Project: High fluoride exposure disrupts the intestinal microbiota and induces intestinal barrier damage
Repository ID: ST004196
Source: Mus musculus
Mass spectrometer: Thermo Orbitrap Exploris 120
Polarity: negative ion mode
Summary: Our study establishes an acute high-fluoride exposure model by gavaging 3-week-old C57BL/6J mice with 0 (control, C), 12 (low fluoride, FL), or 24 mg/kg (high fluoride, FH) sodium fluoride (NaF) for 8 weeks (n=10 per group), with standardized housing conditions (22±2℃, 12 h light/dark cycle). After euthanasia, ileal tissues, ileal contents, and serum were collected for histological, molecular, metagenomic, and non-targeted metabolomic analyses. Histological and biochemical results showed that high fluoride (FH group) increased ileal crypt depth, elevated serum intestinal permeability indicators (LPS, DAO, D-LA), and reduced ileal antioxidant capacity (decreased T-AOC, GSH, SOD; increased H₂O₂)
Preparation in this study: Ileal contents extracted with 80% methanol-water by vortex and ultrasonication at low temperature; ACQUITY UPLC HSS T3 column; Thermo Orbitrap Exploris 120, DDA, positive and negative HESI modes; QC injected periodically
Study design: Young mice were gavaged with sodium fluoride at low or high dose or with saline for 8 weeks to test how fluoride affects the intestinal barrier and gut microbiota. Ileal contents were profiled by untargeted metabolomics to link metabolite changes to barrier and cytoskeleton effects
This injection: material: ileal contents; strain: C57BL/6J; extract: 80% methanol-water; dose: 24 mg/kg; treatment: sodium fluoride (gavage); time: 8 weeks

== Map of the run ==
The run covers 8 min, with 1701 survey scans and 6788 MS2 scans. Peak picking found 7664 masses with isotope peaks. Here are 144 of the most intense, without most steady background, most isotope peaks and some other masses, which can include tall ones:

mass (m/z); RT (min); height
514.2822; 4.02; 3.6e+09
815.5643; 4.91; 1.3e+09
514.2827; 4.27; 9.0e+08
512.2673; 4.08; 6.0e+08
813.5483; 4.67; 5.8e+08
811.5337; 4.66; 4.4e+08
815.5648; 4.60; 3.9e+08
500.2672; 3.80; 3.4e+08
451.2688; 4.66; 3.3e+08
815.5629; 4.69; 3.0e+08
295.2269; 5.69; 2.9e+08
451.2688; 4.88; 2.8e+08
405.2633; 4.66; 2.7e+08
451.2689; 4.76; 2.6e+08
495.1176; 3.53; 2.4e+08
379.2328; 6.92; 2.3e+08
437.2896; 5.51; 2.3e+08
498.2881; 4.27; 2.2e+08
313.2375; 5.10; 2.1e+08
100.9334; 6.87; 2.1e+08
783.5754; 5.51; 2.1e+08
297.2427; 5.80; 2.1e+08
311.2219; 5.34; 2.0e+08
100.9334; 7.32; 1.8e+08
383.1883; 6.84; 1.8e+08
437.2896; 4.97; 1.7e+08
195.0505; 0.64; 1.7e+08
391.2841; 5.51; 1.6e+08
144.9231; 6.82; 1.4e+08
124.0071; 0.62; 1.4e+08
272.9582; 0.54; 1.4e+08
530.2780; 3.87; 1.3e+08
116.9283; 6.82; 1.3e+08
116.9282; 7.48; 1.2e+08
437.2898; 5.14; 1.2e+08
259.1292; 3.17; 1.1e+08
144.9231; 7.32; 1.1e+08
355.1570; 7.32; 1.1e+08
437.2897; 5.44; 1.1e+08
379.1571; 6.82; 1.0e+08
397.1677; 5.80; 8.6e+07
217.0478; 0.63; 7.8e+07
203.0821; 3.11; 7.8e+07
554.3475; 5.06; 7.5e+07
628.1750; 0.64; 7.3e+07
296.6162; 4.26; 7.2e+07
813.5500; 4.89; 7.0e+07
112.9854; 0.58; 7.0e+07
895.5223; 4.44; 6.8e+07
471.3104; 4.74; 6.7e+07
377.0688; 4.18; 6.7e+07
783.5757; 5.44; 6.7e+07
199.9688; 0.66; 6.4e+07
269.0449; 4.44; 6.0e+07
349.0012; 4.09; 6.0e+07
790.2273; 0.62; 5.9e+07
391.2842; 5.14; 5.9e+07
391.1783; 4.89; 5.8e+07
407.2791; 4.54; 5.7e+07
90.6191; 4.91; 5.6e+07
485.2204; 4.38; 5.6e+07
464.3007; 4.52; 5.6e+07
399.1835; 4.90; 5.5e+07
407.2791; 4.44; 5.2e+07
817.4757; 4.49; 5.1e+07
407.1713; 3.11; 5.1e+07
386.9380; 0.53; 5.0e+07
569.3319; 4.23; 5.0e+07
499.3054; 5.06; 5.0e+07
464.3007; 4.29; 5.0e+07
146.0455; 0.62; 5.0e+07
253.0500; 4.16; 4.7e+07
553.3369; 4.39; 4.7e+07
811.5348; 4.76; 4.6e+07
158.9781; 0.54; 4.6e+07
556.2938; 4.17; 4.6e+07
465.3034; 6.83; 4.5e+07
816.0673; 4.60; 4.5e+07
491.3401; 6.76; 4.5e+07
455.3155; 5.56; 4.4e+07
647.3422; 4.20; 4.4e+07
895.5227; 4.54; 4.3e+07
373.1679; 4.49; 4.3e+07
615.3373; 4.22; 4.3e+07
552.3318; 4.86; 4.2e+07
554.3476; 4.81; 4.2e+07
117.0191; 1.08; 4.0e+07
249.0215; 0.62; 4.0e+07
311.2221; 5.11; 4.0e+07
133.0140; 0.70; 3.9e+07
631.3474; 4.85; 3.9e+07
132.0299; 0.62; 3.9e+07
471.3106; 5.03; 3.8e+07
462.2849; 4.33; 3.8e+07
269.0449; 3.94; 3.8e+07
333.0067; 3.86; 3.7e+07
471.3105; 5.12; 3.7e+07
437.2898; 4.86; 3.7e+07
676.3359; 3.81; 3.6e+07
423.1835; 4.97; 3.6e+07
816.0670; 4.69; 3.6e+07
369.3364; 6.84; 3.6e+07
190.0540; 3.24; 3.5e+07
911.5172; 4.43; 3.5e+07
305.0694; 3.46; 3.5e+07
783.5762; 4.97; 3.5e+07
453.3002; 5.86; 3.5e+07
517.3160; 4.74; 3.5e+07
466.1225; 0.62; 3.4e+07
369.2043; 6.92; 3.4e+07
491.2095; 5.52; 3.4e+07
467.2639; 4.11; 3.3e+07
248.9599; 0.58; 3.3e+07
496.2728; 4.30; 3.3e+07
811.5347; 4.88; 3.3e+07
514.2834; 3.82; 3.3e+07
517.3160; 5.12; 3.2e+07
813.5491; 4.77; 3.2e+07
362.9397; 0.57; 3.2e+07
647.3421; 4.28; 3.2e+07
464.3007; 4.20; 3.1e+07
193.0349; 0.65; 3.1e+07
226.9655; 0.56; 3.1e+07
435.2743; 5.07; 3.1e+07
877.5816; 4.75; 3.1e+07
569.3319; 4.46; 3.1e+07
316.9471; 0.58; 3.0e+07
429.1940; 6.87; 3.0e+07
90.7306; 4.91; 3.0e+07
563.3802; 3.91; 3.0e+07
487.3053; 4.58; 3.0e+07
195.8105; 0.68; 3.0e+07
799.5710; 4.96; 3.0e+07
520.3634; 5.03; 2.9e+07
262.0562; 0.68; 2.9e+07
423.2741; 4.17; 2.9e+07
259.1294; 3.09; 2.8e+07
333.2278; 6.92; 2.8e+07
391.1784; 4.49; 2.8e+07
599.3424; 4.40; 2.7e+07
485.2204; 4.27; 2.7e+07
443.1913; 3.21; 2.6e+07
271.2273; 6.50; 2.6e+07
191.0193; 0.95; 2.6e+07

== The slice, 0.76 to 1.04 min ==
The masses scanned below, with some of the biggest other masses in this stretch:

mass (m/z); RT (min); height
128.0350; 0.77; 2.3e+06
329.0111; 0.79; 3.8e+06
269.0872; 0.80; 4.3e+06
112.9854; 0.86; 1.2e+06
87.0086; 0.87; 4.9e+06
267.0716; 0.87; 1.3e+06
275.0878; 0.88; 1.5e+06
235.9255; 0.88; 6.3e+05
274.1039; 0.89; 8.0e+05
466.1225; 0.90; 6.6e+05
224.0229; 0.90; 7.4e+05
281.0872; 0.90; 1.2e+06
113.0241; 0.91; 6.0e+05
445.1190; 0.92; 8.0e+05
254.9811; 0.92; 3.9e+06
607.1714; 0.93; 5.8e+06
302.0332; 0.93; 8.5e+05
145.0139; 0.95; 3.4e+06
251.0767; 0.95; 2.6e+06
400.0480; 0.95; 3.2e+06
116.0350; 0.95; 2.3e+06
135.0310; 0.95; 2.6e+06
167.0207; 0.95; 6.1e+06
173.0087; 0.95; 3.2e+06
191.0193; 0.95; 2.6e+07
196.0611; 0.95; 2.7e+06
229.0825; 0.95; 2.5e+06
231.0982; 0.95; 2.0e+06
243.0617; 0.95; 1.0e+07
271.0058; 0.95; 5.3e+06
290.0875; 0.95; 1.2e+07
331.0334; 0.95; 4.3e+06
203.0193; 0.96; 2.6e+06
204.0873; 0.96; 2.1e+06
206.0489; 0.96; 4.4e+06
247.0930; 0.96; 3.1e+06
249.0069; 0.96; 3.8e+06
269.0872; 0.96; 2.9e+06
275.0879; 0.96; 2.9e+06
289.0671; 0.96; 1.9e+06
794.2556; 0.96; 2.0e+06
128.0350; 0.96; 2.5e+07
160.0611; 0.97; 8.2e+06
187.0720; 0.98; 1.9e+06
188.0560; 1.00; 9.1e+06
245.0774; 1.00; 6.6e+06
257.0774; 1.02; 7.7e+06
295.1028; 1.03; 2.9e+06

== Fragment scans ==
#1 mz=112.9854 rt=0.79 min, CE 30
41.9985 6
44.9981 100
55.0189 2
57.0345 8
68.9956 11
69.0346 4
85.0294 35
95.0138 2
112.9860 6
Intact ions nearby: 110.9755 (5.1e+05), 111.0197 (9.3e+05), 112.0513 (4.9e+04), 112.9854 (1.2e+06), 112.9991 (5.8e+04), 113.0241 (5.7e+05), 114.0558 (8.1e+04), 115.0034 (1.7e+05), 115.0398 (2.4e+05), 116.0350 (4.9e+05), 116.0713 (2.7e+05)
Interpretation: C2F3O2-; most likely C2HF3O2 as [M-H]-. No structure assigned. Much of the strong signal is not assigned to this ion.

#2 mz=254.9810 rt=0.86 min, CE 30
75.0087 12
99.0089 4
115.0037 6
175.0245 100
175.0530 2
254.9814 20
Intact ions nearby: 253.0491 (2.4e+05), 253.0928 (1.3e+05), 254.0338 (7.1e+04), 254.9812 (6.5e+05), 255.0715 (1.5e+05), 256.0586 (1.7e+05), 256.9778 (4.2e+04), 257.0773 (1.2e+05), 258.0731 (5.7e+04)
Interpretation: C6H7O9S-; most likely C6H8O9S as [M-H]-. No structure assigned.
Annotated peaks:
  75.0087 = C2H3O3-
  115.0037 = C4H3O4-
  175.0245 = C6H7O6- (loss of SO3)
  254.9814 = C6H7O9S- (precursor)
Structure candidates for C6H8O9S [M-H]-, most likely first:
  ascorbic acid 2-sulfate, O=C1OC(C(O)CO)C(O)=C1OS(=O)(=O)O 26%
  Ascorbic acid 3-sulfate, O=C1OC(C(O)CO)C(OS(=O)(=O)O)=C1O 8%
  not listed 66%

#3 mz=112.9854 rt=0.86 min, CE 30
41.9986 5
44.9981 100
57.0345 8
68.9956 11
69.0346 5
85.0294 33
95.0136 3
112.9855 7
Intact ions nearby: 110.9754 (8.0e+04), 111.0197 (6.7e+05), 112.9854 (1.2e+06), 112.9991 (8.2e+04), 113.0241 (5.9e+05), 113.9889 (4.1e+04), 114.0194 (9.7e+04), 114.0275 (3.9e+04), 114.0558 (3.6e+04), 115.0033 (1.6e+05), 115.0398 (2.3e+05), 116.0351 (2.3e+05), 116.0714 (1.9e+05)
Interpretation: C2F3O2-; most likely C2HF3O2 as [M-H]-. No structure assigned. Much of the strong signal is not assigned to this ion.

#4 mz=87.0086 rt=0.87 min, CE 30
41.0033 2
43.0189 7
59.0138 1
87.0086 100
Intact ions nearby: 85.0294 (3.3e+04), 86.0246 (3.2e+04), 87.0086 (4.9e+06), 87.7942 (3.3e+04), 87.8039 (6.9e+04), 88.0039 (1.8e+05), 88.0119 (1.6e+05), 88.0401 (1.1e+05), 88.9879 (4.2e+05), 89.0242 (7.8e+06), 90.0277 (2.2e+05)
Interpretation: The ion is C3H3O3-. May be an in-source fragment.
Annotated peaks:
  41.0033 = C2HO- (loss of CH2O2)
  43.0189 = C2H3O- (loss of CO2)
  59.0138 = C2H3O2- (loss of CO)
  87.0086 = C3H3O3- (precursor)

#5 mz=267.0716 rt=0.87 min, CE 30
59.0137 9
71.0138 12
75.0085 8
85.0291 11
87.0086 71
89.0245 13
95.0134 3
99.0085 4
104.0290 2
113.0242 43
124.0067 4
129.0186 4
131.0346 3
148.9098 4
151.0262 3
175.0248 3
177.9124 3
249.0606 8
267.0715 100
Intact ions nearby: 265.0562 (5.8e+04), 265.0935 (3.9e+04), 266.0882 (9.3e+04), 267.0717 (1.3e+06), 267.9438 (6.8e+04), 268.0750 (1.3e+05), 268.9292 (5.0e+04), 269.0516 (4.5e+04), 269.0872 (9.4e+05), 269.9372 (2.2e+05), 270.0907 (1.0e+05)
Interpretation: C9H15O9-; most likely C9H16O9 as [M-H]-. No structure assigned.
Annotated peaks:
  59.0137 = C2H3O2-
  71.0138 = C3H3O2-
  75.0085 = C2H3O3-
  85.0291 = C4H5O2-
  87.0086 = C3H3O3-
  89.0245 = C3H5O3-
  95.0134 = C5H3O2-
  99.0085 = C4H3O3-
  113.0242 = C5H5O3-
  129.0186 = C5H5O4-
  131.0346 = C5H7O4-
  175.0248 = C6H7O6- (loss of C3H8O3)
  249.0606 = C9H13O8- (loss of H2O)
  267.0715 = C9H15O9- (precursor)
Structure candidates for C9H16O9 [M-H]-, most likely first:
  O=C(O)C1OC(OCC(O)CO)C(O)C(O)C1O (in silico) 6%
  O=C(O)C1OC(C(O)C(O)CO)C(O)C(O)C1O 5%
  O=C(O)C1OC(OC(CO)CO)C(O)C(O)C1O (in silico) 4%
  not listed 85%

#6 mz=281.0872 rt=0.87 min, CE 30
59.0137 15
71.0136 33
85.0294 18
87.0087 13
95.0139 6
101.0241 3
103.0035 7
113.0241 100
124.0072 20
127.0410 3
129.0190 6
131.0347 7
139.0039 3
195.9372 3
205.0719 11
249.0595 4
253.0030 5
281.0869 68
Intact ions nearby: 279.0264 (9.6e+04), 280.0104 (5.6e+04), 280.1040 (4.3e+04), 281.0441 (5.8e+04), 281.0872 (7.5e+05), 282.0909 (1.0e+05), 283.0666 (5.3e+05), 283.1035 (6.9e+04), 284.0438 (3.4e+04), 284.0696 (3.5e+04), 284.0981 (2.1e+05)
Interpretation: C10H17O9-; most likely C10H18O9 as [M-H]-. No structure assigned.
Annotated peaks:
  59.0137 = C2H3O2-
  71.0136 = C3H3O2-
  85.0294 = C4H5O2-
  87.0087 = C3H3O3-
  95.0139 = C5H3O2-
  103.0035 = C3H3O4-
  113.0241 = C5H5O3-
  129.0190 = C5H5O4-
  131.0347 = C5H7O4-
  205.0719 = C8H13O6- (loss of C2H4O3)
  281.0869 = C10H17O9- (precursor)

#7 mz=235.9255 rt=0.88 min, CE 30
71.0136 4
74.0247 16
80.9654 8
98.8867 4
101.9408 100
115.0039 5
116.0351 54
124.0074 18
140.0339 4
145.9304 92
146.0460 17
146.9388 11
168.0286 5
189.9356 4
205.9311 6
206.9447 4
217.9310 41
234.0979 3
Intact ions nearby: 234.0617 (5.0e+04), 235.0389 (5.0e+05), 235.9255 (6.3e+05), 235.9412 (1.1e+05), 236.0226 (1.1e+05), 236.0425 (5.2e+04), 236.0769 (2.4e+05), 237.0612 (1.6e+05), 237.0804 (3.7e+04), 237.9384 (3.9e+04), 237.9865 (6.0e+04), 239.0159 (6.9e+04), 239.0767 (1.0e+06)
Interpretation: Likely inorganic or metal-containing ion. A better scan would help confirm this.

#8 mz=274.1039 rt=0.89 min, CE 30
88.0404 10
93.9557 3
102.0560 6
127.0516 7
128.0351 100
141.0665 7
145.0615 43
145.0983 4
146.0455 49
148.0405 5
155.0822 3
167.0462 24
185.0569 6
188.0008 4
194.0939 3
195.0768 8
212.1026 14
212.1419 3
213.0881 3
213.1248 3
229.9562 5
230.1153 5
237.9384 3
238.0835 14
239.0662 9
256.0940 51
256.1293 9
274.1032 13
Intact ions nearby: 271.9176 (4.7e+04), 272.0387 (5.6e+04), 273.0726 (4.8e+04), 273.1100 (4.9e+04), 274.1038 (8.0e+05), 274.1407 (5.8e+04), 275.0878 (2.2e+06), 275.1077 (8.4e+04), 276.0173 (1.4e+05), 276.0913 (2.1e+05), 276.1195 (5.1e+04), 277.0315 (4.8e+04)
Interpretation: C10H16N3O6-; most likely C10H17N3O6 as [M-H]-. No structure assigned. Likely class: Carboxylic acids and derivatives.
Annotated peaks:
  88.0404 = C3H6NO2-
  102.0560 = C4H8NO2-
  127.0516 = C5H7N2O2-
  128.0351 = C5H6NO3-
  141.0665 = C6H9N2O2-
  145.0615 = C5H9N2O3-
  146.0455 = C5H8NO4-
  148.0405 = C8H6NO2-
  167.0462 = C7H7N2O3-
  185.0569 = C7H9N2O4- (loss of C3H7NO2)
  195.0768 = C9H11N2O3- (loss of CH5NO3)
  238.0835 = C10H12N3O4- (loss of 2 H2O)
  239.0662 = C10H11N2O5- (loss of H2O + NH3)
  256.0940 = C10H14N3O5- (loss of H2O)
  274.1032 = C10H16N3O6- (precursor)
Structure candidates for C10H17N3O6 [M-H]-, most likely first:
  Gln-Glu, NC(=O)CCC(N)C(=O)NC(CCC(=O)O)C(=O)O 8%
  glutamyl-gamma-glutamate, NC(CCC(=O)NC(=O)C(N)CCC(=O)O)C(=O)O 4%
  gamma-Glutamylglutamine, NC(=O)CCC(NC(=O)CCC(N)C(=O)O)C(=O)O 4%
  not listed 84%

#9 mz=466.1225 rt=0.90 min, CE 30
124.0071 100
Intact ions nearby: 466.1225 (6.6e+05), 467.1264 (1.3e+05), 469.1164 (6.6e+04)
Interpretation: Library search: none. Tentative formulas, best first: C16H25N3O11P-, score 0.86; C27H20N3O3S-, score 0.08. If right, neutral C16H26N3O11P, [M-H]-.

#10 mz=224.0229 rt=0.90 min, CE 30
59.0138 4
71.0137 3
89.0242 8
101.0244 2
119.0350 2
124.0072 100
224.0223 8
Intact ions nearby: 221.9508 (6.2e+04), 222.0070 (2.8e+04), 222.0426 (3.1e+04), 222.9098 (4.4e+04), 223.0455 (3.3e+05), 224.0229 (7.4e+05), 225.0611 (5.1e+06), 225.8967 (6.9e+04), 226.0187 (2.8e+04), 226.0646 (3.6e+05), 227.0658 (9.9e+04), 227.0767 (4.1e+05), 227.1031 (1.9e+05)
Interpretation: The ion is C6H10NO6S-.
Annotated peaks:
  59.0138 = C2H3O2-
  89.0242 = C3H5O3-
  124.0072 = C2H6NO3S-
  224.0223 = C6H10NO6S- (precursor)

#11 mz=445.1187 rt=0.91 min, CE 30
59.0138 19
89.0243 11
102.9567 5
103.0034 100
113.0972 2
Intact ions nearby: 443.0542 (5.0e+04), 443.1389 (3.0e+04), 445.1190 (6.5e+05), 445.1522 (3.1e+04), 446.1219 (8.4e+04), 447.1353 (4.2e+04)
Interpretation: Ion formula probably C15H25O15-. Another ion of the same compound would help confirm this.
Annotated peaks:
  59.0138 = C2H3O2-
  89.0243 = C3H5O3-
  103.0034 = C3H3O4-

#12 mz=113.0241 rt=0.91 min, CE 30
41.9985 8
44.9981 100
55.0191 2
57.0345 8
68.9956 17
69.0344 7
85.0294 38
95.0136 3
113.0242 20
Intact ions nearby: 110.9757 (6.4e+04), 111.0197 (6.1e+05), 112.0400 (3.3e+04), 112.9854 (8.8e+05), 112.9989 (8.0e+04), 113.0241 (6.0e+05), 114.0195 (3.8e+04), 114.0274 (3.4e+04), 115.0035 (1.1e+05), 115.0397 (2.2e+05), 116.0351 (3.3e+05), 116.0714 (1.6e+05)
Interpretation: The ion is C5H5O3-.
Annotated peaks:
  44.9981 = CHO2- (loss of C4H4O)
  57.0345 = C3H5O- (loss of C2O2)
  69.0344 = C4H5O- (loss of CO2)
  85.0294 = C4H5O2- (loss of CO)
  113.0242 = C5H5O3- (precursor)

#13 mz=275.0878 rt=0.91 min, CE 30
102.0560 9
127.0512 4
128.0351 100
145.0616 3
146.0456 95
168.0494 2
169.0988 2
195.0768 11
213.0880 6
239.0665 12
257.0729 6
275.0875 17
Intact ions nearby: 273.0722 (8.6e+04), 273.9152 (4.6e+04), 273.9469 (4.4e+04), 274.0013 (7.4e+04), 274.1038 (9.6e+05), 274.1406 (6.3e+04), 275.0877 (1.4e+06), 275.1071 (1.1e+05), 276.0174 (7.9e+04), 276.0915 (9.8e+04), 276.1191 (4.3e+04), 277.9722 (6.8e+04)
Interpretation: The ion is C10H15N2O7-. Likely class: Carboxylic acids and derivatives.
Annotated peaks:
  102.0560 = C4H8NO2-
  128.0351 = C5H6NO3-
  146.0456 = C5H8NO4-
  195.0768 = C9H11N2O3- (loss of CH4O4)
  213.0880 = C9H13N2O4- (loss of CH2O3)
  239.0665 = C10H11N2O5- (loss of 2 H2O)
  275.0875 = C10H15N2O7- (precursor)

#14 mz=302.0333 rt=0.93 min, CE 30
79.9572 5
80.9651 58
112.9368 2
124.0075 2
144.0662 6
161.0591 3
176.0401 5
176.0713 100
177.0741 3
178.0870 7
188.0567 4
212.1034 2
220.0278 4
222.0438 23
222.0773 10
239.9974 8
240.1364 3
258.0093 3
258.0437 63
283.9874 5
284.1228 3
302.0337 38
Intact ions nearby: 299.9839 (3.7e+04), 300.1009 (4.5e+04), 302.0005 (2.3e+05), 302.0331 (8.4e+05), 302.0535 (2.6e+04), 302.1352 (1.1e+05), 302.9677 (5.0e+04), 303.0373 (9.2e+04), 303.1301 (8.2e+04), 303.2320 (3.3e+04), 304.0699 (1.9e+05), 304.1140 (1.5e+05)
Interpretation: Ion formula probably C11H12NO7S-.
Annotated peaks:
  80.9651 = HO3S-
  176.0713 = C10H10NO2-
  178.0870 = C10H12NO2-
  222.0773 = C11H12NO4- (loss of SO3)
  239.9974 = C9H6NO5S- (loss of C2H6O2)
  258.0437 = C10H12NO5S- (loss of CO2)
  302.0337 = C11H12NO7S- (precursor)

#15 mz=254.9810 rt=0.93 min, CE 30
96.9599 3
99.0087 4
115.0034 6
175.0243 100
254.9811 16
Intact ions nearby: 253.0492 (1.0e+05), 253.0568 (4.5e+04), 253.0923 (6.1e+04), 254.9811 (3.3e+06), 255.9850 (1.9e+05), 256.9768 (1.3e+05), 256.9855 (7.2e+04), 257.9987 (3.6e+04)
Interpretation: C6H7O9S-; most likely C6H8O9S as [M-H]-. No structure assigned.
Annotated peaks:
  115.0034 = C4H3O4-
  175.0243 = C6H7O6- (loss of SO3)
  254.9811 = C6H7O9S- (precursor)
Structure candidates for C6H8O9S [M-H]-, most likely first:
  ascorbic acid 2-sulfate, O=C1OC(C(O)CO)C(O)=C1OS(=O)(=O)O 26%
  Ascorbic acid 3-sulfate, O=C1OC(C(O)CO)C(OS(=O)(=O)O)=C1O 8%
  not listed 66%

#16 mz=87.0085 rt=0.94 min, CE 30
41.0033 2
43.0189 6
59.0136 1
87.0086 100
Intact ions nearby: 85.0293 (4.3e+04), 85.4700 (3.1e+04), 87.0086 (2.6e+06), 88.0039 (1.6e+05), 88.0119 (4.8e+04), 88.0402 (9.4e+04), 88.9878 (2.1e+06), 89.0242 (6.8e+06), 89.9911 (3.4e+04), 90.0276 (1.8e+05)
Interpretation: The ion is C3H3O3-.
Annotated peaks:
  41.0033 = C2HO- (loss of CH2O2)
  43.0189 = C2H3O- (loss of CO2)
  59.0136 = C2H3O2- (loss of CO)
  87.0086 = C3H3O3- (precursor)

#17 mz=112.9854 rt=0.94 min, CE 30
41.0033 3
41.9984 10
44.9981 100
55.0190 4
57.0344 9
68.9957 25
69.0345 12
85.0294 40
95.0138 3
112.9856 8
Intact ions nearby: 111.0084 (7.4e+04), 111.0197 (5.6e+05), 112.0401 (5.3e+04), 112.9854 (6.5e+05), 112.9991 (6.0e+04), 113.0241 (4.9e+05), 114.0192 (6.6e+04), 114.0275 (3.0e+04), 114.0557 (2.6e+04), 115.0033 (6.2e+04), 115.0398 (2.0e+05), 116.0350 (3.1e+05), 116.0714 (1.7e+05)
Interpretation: C2F3O2-; most likely C2HF3O2 as [M-H]-. No structure assigned. Much of the strong signal is not assigned to this ion.

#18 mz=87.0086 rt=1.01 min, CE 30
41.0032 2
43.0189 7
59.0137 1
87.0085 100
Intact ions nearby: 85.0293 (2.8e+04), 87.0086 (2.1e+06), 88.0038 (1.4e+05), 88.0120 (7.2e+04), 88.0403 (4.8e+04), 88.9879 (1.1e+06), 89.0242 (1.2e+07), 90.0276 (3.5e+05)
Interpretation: The ion is C3H3O3-.
Annotated peaks:
  41.0032 = C2HO- (loss of CH2O2)
  43.0189 = C2H3O- (loss of CO2)
  59.0137 = C2H3O2- (loss of CO)
  87.0085 = C3H3O3- (precursor)

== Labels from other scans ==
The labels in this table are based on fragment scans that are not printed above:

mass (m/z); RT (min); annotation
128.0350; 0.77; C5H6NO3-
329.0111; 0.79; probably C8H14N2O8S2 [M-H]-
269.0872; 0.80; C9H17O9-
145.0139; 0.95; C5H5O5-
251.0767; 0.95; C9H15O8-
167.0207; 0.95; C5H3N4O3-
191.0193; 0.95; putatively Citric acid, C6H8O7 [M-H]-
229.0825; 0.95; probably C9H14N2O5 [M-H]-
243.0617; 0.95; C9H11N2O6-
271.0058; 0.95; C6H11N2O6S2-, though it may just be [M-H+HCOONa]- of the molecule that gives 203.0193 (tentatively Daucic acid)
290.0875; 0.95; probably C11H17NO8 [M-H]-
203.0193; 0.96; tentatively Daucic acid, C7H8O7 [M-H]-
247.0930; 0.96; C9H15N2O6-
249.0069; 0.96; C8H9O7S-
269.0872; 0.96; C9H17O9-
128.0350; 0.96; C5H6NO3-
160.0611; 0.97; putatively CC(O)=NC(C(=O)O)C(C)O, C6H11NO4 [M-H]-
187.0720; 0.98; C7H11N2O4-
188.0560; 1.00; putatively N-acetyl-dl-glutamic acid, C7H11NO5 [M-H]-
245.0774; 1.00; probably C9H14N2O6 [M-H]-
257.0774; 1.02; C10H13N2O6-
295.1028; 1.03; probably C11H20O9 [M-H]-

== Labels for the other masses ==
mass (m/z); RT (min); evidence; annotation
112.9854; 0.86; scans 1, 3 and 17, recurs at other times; probably C2HF3O2 [M-H]- (the spectrum may be mixed) (perhaps background, or a peak's tail)
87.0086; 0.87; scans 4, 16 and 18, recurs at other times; C3H3O3- (perhaps background, or a peak's tail)
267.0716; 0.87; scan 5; probably C9H16O9 [M-H]-
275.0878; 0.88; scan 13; C10H15N2O7-
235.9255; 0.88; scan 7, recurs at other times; probably an inorganic or metal-containing ion (perhaps background, or a peak's tail)
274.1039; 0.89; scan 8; probably C10H17N3O6 [M-H]-
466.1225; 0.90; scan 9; unknown
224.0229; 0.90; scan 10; C6H10NO6S-
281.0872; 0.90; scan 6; probably C10H18O9 [M-H]-
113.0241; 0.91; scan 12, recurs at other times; C5H5O3- (perhaps background, or a peak's tail)
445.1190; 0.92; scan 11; tentatively C15H25O15-
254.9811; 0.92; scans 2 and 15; probably C6H8O9S [M-H]-
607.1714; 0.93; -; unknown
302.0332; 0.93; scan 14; tentatively C11H12NO7S-
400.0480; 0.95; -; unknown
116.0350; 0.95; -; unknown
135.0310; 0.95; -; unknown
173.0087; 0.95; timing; probably [M-H-H2O]- of the molecule that gives 191.0193 (putatively Citric acid)
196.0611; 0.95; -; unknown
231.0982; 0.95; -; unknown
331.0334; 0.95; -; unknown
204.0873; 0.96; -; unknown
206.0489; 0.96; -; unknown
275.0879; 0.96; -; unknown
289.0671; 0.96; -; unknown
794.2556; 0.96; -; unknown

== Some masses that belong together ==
- At 0.95 min, 2 masses probably come from one molecule, putatively Citric acid (C6H8O7): 191.0193 [M-H]- and 173.0087 [M-H-H2O]-.